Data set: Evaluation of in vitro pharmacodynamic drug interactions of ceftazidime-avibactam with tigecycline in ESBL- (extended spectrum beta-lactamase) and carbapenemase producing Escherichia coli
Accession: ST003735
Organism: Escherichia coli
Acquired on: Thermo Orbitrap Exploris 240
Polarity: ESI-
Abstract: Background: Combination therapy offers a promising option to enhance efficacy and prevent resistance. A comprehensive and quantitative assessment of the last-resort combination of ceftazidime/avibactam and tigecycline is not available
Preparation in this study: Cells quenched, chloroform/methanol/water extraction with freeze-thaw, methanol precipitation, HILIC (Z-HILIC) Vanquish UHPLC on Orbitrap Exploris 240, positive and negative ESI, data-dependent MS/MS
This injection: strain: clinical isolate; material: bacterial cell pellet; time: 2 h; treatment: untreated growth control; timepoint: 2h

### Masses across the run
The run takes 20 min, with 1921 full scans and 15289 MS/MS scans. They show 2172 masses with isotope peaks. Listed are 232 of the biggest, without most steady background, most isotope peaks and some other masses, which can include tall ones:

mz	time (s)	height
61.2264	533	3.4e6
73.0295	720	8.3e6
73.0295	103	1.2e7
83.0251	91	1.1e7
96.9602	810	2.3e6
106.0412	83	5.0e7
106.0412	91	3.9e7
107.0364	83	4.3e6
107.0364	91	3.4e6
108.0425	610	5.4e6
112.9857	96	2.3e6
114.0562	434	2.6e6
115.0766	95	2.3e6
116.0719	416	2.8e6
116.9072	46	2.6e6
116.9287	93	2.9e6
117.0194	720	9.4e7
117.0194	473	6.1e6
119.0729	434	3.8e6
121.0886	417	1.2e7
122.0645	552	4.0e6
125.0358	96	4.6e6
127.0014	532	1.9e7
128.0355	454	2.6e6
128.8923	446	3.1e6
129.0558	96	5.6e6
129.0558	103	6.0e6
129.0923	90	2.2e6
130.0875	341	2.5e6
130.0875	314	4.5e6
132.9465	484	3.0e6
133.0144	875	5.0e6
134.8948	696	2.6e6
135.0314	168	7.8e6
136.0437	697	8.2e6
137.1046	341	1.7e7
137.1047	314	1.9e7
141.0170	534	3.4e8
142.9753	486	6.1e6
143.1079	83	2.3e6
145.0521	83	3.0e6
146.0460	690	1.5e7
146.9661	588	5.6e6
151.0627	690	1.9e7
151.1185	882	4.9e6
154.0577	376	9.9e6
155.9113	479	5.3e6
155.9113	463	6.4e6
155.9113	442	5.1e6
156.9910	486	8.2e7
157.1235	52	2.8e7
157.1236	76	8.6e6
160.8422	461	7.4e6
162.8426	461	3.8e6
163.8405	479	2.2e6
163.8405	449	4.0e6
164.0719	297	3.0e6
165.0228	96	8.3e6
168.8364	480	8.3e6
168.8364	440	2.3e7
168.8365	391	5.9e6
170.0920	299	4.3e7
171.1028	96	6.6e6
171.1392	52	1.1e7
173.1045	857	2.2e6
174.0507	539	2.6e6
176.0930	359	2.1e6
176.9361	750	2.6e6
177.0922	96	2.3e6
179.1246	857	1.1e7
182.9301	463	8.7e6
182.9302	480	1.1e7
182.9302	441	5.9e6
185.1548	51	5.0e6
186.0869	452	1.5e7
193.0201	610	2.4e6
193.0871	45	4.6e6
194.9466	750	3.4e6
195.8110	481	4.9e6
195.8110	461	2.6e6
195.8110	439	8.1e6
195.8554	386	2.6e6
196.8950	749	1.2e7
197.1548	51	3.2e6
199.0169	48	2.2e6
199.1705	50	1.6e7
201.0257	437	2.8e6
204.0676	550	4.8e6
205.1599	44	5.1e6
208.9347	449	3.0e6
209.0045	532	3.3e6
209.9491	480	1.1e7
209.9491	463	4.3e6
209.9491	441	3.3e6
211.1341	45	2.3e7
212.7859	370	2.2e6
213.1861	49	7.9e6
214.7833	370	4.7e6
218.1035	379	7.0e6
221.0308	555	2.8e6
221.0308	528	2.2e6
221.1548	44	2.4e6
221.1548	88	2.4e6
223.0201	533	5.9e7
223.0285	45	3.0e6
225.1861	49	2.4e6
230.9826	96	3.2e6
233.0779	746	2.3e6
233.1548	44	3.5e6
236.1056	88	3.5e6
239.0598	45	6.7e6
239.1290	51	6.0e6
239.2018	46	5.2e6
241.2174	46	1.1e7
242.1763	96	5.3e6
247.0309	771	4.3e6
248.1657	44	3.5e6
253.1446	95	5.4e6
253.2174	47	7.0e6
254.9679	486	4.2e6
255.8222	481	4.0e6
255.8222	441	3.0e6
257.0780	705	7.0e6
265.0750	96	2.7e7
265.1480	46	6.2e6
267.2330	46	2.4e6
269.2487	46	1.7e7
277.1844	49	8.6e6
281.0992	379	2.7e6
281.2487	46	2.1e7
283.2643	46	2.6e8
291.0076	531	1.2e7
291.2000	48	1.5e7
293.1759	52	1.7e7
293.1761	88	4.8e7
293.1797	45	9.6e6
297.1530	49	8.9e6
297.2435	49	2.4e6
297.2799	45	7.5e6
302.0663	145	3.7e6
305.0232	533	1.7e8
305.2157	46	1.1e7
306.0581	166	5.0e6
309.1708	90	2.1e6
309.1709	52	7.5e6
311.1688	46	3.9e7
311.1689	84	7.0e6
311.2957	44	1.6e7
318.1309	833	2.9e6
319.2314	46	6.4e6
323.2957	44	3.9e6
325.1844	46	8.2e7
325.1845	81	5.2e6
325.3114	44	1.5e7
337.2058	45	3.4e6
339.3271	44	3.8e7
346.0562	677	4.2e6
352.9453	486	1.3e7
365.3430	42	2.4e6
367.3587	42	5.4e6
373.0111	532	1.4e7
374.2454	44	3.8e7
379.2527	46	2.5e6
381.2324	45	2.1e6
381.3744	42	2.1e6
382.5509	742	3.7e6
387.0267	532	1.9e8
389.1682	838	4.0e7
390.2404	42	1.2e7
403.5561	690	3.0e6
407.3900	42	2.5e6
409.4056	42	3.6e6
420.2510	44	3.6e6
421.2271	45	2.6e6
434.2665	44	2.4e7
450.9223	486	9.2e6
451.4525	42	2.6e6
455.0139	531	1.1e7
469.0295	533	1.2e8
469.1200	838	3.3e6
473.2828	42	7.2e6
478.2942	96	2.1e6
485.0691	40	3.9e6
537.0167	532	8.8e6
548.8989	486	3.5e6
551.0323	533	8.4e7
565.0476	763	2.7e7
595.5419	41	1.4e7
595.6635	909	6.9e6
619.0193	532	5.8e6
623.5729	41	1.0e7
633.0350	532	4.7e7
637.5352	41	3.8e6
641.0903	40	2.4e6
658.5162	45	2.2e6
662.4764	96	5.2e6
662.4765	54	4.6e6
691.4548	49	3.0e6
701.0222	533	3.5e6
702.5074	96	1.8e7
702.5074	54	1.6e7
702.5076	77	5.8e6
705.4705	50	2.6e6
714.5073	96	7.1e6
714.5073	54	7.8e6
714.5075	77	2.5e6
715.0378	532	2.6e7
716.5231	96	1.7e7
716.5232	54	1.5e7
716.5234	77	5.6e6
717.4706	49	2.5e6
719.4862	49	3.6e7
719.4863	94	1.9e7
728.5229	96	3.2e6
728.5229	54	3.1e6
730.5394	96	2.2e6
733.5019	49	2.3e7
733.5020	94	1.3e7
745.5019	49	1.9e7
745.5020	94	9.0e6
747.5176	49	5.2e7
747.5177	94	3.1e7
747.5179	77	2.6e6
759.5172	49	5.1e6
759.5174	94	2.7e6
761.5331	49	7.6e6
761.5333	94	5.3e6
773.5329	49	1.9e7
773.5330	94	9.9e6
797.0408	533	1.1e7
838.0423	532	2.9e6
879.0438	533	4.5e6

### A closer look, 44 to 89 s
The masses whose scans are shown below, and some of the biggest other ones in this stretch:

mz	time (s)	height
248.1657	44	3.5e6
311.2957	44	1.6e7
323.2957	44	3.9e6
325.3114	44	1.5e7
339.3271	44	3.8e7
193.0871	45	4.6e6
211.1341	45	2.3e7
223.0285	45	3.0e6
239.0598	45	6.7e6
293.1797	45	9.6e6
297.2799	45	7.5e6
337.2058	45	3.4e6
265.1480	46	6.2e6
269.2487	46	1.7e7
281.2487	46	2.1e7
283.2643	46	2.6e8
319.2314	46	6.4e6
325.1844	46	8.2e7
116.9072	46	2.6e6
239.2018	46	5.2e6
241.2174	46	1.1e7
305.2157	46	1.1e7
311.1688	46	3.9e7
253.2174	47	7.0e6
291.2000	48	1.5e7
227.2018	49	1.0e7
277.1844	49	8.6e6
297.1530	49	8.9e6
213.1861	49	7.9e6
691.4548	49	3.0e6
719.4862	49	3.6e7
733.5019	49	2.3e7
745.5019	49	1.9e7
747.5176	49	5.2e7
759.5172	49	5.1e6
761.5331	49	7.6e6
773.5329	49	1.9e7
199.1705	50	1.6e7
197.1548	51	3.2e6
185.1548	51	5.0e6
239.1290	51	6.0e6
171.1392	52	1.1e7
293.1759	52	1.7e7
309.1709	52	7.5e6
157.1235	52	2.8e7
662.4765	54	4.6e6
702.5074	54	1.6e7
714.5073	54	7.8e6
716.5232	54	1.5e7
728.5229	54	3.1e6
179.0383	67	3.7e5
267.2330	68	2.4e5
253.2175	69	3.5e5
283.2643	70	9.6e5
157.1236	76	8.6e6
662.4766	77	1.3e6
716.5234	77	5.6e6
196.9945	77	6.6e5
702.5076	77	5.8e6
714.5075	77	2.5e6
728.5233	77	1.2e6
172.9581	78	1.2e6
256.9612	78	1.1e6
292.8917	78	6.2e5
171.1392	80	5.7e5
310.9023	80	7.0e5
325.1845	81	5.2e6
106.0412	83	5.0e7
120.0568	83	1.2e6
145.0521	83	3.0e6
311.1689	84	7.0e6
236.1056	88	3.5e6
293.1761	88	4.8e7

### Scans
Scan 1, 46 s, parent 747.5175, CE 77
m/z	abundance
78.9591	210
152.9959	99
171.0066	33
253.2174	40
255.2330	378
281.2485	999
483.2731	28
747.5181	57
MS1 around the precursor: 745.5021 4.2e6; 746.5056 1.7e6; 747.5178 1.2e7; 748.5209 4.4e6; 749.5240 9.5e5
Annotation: Assigned ions: 281.2485 C18H33O2-, 255.2330 C16H31O2-, 152.9959 C3H6O5P-, 78.9591 O3P-. phosphatidylglycerol (or its isomer BMP); PG 16:0_18:1; C40H77O10P; [M-H]-.

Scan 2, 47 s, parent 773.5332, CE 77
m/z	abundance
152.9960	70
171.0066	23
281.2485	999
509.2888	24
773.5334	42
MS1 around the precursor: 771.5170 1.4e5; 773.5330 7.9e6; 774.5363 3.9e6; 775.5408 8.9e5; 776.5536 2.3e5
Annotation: Fragments: 281.2485 C18H33O2-, 152.9960 C3H6O5P-. PG 18:1_18:1, C42H79O10P, [M-H]-; phosphatidylglycerol (or its isomer BMP) by its class-specific fragments.

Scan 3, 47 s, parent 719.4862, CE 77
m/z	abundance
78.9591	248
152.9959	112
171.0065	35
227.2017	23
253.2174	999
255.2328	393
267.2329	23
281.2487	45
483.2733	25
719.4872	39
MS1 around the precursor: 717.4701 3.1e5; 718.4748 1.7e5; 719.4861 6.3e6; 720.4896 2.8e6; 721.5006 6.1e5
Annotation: Peaks explained: 255.2328 C16H31O2-, 253.2174 C16H29O2-. The fragments point to phosphatidylglycerol (or its isomer BMP): PG 16:0_16:1, C38H73O10P, [M-H]-.

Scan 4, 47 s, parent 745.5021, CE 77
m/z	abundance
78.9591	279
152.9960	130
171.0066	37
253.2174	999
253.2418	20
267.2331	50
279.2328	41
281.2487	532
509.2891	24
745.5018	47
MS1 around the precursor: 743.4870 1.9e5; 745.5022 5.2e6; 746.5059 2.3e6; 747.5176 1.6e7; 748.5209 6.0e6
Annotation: Peaks explained: 281.2487 C18H33O2-, 253.2174 C16H29O2-. Level 3: PG 16:1_18:1 | C40H75O10P | [M-H]-.

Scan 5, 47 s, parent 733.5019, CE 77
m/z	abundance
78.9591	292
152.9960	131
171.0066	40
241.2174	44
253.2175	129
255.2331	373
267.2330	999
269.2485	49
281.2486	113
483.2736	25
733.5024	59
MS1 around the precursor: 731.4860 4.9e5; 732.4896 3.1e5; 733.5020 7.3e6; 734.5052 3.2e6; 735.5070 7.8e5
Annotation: Fragment formulas: 267.2330 C17H31O2-, 255.2331 C16H31O2-, 152.9960 C3H6O5P-, 78.9591 O3P-. Lipid: PG 16:0_17:1 (C39H75O10P, [M-H]-). Double-bond positions are not determined.

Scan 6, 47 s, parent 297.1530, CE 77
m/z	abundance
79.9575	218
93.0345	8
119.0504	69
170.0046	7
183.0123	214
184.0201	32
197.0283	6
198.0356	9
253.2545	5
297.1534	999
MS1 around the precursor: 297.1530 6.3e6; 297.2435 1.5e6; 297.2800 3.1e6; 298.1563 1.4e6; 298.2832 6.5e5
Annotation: Assigned ions: 183.0123 C8H7O3S-, 119.0504 C8H7O-. Tentatively 4-decan-3-ylbenzenesulfonic acid, CCCCCCCC(CC)c1ccc(S(=O)(=O)O)cc1 or a related isomer (C16H26O3S, [M-H]-). Estimated probability 0.51.
Structure candidates for C16H26O3S [M-H]-, most likely first:
  4-decan-3-ylbenzenesulfonic acid, CCCCCCCC(CC)c1ccc(S(=O)(=O)O)cc1: 26%
  4-decan-5-ylbenzenesulfonic acid, CCCCCC(CCCC)c1ccc(S(=O)(=O)O)cc1: 13%
  C10-LAS, CCCCCCC(CCC)c1ccc(S(=O)(=O)O)cc1: 10%
  4-decan-2-ylbenzenesulfonic acid, CCCCCCCCC(C)c1ccc(S(=O)(=O)O)cc1: 9%
  something else: 42%

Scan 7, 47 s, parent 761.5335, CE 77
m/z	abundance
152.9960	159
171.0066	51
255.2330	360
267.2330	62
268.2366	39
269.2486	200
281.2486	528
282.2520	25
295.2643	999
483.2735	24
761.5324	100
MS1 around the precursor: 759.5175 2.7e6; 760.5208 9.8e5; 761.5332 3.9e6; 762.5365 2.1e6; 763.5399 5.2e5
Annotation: Assigned ions: 295.2643 C19H35O2-, 281.2486 C18H33O2-. phosphatidylglycerol (or its isomer BMP); PG 35:1; C41H79O10P; [M-H]-.

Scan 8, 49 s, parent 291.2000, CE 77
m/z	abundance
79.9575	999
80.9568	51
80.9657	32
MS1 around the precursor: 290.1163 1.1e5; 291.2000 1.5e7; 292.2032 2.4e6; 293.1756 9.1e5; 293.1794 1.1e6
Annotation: Tentative composition C15H31O3S-. Estimated probability 0.73.
Structure candidates for C15H32O3S [M-H]-, most likely first:
  pentadecane-1-sulfonic acid, CCCCCCCCCCCCCCCS(=O)(=O)O: 14%
  something else: 86%

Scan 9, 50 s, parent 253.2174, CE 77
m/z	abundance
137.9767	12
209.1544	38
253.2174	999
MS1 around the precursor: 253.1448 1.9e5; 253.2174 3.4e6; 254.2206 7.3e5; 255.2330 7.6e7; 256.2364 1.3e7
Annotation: Ion C16H29O2-, likely [M-H]- of C16H30O2; structure open. A better scan would help confirm this. Estimated probability 0.73.

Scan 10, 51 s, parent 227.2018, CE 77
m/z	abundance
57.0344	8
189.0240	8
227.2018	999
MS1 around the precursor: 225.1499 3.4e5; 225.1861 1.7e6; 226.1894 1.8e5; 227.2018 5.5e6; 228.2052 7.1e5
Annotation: Ion C14H27O2-, likely [M-H]- of C14H28O2; structure open. A better scan would help confirm this. Estimated probability 0.78.
Structure candidates for C14H28O2 [M-H]-, most likely first:
  Undecanal propyleneglycol acetal, CCCCCCCCCCC1OCC(C)O1: 14%
  something else: 86%

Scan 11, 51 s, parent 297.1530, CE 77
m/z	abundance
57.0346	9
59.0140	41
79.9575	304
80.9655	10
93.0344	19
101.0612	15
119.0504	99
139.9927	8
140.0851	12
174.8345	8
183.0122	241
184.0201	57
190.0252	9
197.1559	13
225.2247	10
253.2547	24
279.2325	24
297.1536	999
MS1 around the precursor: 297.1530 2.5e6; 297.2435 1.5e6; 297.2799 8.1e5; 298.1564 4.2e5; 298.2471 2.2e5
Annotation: Assigned ions: 183.0122 C8H7O3S-, 119.0504 C8H7O-, 93.0344 C6H5O-, 59.0140 C2H3O2-. Tentatively 4-decan-3-ylbenzenesulfonic acid, CCCCCCCC(CC)c1ccc(S(=O)(=O)O)cc1 or a related isomer (C16H26O3S, [M-H]-). Estimated probability 0.50. Class: Benzene and substituted derivatives. The spectrum may be mixed.
Structure candidates for C16H26O3S [M-H]-, most likely first:
  4-decan-3-ylbenzenesulfonic acid, CCCCCCCC(CC)c1ccc(S(=O)(=O)O)cc1: 26%
  4-decan-5-ylbenzenesulfonic acid, CCCCCC(CCCC)c1ccc(S(=O)(=O)O)cc1: 13%
  C10-LAS, CCCCCCC(CCC)c1ccc(S(=O)(=O)O)cc1: 10%
  4-decan-2-ylbenzenesulfonic acid, CCCCCCCCC(C)c1ccc(S(=O)(=O)O)cc1: 9%
  something else: 42%

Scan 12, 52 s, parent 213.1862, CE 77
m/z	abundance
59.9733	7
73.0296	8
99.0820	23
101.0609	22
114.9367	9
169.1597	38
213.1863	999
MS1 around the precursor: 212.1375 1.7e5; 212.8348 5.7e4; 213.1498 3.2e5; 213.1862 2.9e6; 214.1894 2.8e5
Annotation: Peaks explained: 169.1597 C11H21O-, 101.0609 C5H9O2-, 99.0820 C6H11O-, 73.0296 C3H5O2-. Ion C13H25O2-, likely [M-H]- of C13H26O2; structure open. Estimated probability 0.95.

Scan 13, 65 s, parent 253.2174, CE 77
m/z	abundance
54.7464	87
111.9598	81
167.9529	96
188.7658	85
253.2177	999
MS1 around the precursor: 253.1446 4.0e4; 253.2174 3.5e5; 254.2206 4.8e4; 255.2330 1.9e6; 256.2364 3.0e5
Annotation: Composition C16H29O2-; not identified further. A better scan would help confirm this.

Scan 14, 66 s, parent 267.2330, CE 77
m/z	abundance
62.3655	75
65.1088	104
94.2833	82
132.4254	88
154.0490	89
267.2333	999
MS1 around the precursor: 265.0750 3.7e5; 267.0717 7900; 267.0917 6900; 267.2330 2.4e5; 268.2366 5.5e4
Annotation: Tentative composition C17H31O2-. A better scan would help confirm this.

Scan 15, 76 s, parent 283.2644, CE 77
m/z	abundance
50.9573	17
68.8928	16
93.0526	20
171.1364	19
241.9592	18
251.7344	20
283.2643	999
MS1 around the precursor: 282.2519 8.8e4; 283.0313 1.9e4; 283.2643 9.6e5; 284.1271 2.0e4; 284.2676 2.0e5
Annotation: Tentative composition C18H35O2-.

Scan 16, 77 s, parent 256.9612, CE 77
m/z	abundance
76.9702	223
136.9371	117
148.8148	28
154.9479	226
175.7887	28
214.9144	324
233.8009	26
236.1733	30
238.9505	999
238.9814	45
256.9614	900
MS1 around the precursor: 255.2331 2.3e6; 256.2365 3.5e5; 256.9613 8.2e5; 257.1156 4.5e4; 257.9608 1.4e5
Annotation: Likely inorganic or metal-containing ion. Estimated probability 0.80.

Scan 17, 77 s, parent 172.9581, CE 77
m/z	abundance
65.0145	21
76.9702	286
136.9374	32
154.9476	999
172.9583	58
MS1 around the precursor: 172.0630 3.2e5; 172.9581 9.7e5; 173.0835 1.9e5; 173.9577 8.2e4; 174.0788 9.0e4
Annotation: Mass differences fit H2O to 154.9476. Tentative composition C2H5O5S2-. A better scan would help confirm this. Estimated probability 0.75.

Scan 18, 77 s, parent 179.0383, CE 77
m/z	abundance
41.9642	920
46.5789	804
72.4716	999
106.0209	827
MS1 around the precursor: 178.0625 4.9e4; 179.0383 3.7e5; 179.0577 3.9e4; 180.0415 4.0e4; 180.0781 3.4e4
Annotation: Tentative composition C6H11O4S-. A better scan would help confirm this. Some main peaks are unassigned, so the spectrum may be mixed.

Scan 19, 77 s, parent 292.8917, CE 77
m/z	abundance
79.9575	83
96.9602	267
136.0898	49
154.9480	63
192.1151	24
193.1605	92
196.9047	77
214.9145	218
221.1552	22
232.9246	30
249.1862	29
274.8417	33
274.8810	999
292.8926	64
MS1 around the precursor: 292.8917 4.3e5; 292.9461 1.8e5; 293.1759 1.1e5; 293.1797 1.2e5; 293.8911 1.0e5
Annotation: Likely inorganic or metal-containing ion. Estimated probability 0.80.

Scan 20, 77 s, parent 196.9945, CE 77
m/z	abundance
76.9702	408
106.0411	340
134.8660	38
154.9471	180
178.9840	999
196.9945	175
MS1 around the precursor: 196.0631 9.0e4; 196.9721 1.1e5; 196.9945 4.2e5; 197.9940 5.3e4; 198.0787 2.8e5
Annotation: Likely inorganic or metal-containing ion. A better scan would help confirm this. Estimated probability 0.78.

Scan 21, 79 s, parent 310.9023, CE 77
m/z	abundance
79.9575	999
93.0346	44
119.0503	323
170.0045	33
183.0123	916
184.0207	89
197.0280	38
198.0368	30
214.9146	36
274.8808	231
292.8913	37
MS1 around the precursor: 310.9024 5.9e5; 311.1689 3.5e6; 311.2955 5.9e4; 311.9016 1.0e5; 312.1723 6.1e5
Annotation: Likely inorganic or metal-containing ion. A better scan would help confirm this. Estimated probability 0.78. The spectrum may be mixed.

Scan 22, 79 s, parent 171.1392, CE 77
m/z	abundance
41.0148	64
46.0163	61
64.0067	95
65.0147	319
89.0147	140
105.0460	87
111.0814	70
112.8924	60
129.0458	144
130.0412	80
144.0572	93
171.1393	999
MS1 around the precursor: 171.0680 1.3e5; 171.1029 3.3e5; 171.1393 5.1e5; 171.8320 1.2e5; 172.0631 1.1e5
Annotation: Ion C10H19O2-, likely [M-H]- of C10H20O2; structure open.

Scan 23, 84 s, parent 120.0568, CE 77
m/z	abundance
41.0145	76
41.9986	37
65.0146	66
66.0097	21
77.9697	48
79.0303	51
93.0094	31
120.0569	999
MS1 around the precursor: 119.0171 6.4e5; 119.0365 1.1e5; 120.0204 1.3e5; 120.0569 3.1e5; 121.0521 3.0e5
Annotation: Fragments: 79.0303 C4H3N2-, 65.0146 C3HN2-. Ion C6H6N3-, likely [M-H]- of C6H7N3; structure open. Estimated probability 0.95.
Structure candidates for C6H7N3 [M-H]-, most likely first:
  2,5-dimethyl-1H-imidazole-4-carbonitrile, Cc1nc(C#N)c(C)[nH]1: 7%
  3,5-dimethyl-1H-pyrazole-4-carbonitrile, Cc1n[nH]c(C)c1C#N: 6%
  something else: 87%

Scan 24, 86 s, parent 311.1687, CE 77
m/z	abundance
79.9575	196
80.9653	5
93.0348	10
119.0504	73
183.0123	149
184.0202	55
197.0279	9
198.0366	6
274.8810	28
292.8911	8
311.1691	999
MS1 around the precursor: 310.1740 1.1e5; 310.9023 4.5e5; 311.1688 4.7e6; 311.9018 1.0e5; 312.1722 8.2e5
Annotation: Fragment formulas: 183.0123 C8H7O3S-, 119.0504 C8H7O-, 93.0348 C6H5O-. Ion C17H27O3S-, likely [M-H]- of C17H28O3S; structure open. Estimated probability 1.00.
Structure candidates for C17H28O3S [M-H]-, most likely first:
  4-undecan-3-ylbenzenesulfonic acid, CCCCCCCCC(CC)c1ccc(S(=O)(=O)O)cc1: 14%
  4-undecan-2-ylbenzenesulfonic acid, CCCCCCCCCC(C)c1ccc(S(=O)(=O)O)cc1: 8%
  something else: 78%

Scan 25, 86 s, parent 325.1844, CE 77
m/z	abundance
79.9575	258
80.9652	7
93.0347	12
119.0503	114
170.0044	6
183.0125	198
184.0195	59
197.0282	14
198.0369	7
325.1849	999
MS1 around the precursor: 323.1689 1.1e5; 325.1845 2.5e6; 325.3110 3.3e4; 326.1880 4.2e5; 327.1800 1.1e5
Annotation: Assigned ions: 197.0282 C9H9O3S-, 183.0125 C8H7O3S-, 119.0503 C8H7O-, 93.0347 C6H5O-. Ion C18H29O3S-, likely [M-H]- of C18H30O3S; structure open. Estimated probability 0.99.
Structure candidates for C18H30O3S [M-H]-, most likely first:
  4-dodecan-3-ylbenzenesulfonic acid, CCCCCCCCCC(CC)c1ccc(S(=O)(=O)O)cc1: 14%
  2-dodecan-3-ylbenzenesulfonic acid, CCCCCCCCCC(CC)c1ccccc1S(=O)(=O)O: 5%
  4-dodecan-2-ylbenzenesulfonic acid, CCCCCCCCCCC(C)c1ccc(S(=O)(=O)O)cc1: 5%
  something else: 76%

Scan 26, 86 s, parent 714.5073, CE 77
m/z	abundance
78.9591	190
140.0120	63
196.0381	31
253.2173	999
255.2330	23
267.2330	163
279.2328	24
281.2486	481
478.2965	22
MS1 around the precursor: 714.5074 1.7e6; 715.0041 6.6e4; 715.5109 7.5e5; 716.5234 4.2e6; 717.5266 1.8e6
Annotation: phosphatidylethanolamine; PE 34:2; C39H74NO8P; [M-H]-.

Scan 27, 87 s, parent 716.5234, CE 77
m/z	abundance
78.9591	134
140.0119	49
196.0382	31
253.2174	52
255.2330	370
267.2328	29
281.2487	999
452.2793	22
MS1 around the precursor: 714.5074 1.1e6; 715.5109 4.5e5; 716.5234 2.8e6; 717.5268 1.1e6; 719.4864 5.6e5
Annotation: Fragment formulas: 281.2487 C18H33O2-, 255.2330 C16H31O2-. PE 16:0_18:1, C39H76NO8P, [M-H]-; phosphatidylethanolamine by its class-specific fragments. Double-bond positions are not determined.

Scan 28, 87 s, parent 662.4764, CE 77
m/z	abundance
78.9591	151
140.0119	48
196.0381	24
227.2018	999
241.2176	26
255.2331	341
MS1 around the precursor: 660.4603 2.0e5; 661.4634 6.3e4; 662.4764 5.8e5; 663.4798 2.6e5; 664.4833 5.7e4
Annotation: Assigned product ions: 255.2331 C16H31O2-, 227.2018 C14H27O2-, 140.0119 C2H7NO4P-, 78.9591 O3P-. PE 14:0_16:0, C35H70NO8P, [M-H]-; phosphatidylethanolamine by its class-specific fragments.

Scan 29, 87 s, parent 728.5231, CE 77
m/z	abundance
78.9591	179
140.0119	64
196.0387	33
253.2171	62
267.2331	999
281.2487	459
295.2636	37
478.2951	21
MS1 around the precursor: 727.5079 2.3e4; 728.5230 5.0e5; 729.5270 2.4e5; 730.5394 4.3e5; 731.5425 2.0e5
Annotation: Peaks explained: 281.2487 C18H33O2-, 267.2331 C17H31O2-. Lipid: PE 17:1_18:1 (C40H76NO8P, [M-H]-). Chain lengths come from the fragments; sn-positions and double-bond positions are open.

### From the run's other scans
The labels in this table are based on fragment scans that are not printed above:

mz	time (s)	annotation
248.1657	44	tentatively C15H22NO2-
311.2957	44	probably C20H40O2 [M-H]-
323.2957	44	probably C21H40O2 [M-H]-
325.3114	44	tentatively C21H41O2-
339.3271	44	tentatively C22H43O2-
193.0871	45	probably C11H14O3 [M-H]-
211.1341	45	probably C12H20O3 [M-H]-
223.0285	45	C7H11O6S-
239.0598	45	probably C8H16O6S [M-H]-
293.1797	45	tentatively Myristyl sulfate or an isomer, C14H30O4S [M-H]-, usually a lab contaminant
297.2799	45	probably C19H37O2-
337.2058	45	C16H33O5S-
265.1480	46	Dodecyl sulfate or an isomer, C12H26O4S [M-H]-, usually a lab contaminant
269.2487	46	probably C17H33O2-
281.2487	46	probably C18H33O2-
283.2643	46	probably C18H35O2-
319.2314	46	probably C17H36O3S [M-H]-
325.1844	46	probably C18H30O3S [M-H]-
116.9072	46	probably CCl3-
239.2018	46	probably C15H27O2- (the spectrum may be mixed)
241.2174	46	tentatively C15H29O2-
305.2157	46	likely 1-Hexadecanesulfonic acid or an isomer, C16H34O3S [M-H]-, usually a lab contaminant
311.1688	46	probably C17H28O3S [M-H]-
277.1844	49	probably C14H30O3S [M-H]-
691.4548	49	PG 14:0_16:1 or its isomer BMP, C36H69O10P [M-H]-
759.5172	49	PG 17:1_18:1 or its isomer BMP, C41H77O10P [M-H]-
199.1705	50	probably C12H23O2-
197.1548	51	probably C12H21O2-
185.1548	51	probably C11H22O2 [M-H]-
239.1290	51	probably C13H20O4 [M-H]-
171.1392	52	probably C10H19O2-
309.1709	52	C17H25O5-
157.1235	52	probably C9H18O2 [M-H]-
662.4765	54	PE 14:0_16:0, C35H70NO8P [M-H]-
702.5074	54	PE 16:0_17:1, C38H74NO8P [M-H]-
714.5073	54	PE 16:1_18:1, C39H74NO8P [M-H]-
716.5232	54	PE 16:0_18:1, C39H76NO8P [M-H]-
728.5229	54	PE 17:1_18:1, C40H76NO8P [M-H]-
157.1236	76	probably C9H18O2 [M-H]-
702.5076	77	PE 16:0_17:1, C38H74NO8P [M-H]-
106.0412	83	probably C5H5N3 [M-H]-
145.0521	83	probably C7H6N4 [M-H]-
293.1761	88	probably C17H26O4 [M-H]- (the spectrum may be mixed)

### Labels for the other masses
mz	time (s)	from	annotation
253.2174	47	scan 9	probably C16H30O2 [M-H]-
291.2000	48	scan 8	tentatively C15H31O3S-
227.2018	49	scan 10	probably C14H28O2 [M-H]-
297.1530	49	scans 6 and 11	tentatively 4-decan-3-ylbenzenesulfonic acid or an isomer, C16H26O3S [M-H]-, usually a lab contaminant
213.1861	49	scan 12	probably C13H26O2 [M-H]-
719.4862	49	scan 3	PG 16:0_16:1 or its isomer BMP, C38H73O10P [M-H]-
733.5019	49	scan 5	PG 16:0_17:1 or its isomer BMP, C39H75O10P [M-H]-
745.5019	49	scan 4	PG 16:1_18:1 or its isomer BMP, C40H75O10P [M-H]-
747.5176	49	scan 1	PG 16:0_18:1 or its isomer BMP, C40H77O10P [M-H]-
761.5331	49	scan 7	PG 35:1 or its isomer BMP, C41H79O10P [M-H]-
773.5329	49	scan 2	PG 18:1_18:1 or its isomer BMP, C42H79O10P [M-H]-
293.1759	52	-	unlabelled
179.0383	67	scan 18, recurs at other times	tentatively C6H11O4S- (the spectrum may be mixed) (perhaps background, or a peak's tail)
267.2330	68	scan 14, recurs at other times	tentatively C17H31O2- (perhaps background, or a peak's tail)
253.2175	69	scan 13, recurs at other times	probably C16H29O2- (perhaps background, or a peak's tail)
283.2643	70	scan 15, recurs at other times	tentatively C18H35O2- (perhaps background, or a peak's tail)
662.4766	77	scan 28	PE 14:0_16:0, C35H70NO8P [M-H]-
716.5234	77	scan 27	PE 16:0_18:1, C39H76NO8P [M-H]-
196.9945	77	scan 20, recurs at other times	probably an inorganic or metal-containing ion (perhaps background, or a peak's tail)
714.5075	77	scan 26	PE 34:2, C39H74NO8P [M-H]-
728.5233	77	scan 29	PE 17:1_18:1, C40H76NO8P [M-H]-
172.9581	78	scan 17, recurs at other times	tentatively C2H5O5S2- (perhaps background, or a peak's tail)
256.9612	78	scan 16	probably an inorganic or metal-containing ion
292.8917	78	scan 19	probably an inorganic or metal-containing ion
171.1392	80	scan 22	probably C10H20O2 [M-H]-
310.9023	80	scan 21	probably an inorganic or metal-containing ion
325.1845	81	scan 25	probably C18H30O3S [M-H]-
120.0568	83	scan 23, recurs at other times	probably C6H7N3 [M-H]- (perhaps background, or a peak's tail)
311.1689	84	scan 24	probably C17H28O3S [M-H]-
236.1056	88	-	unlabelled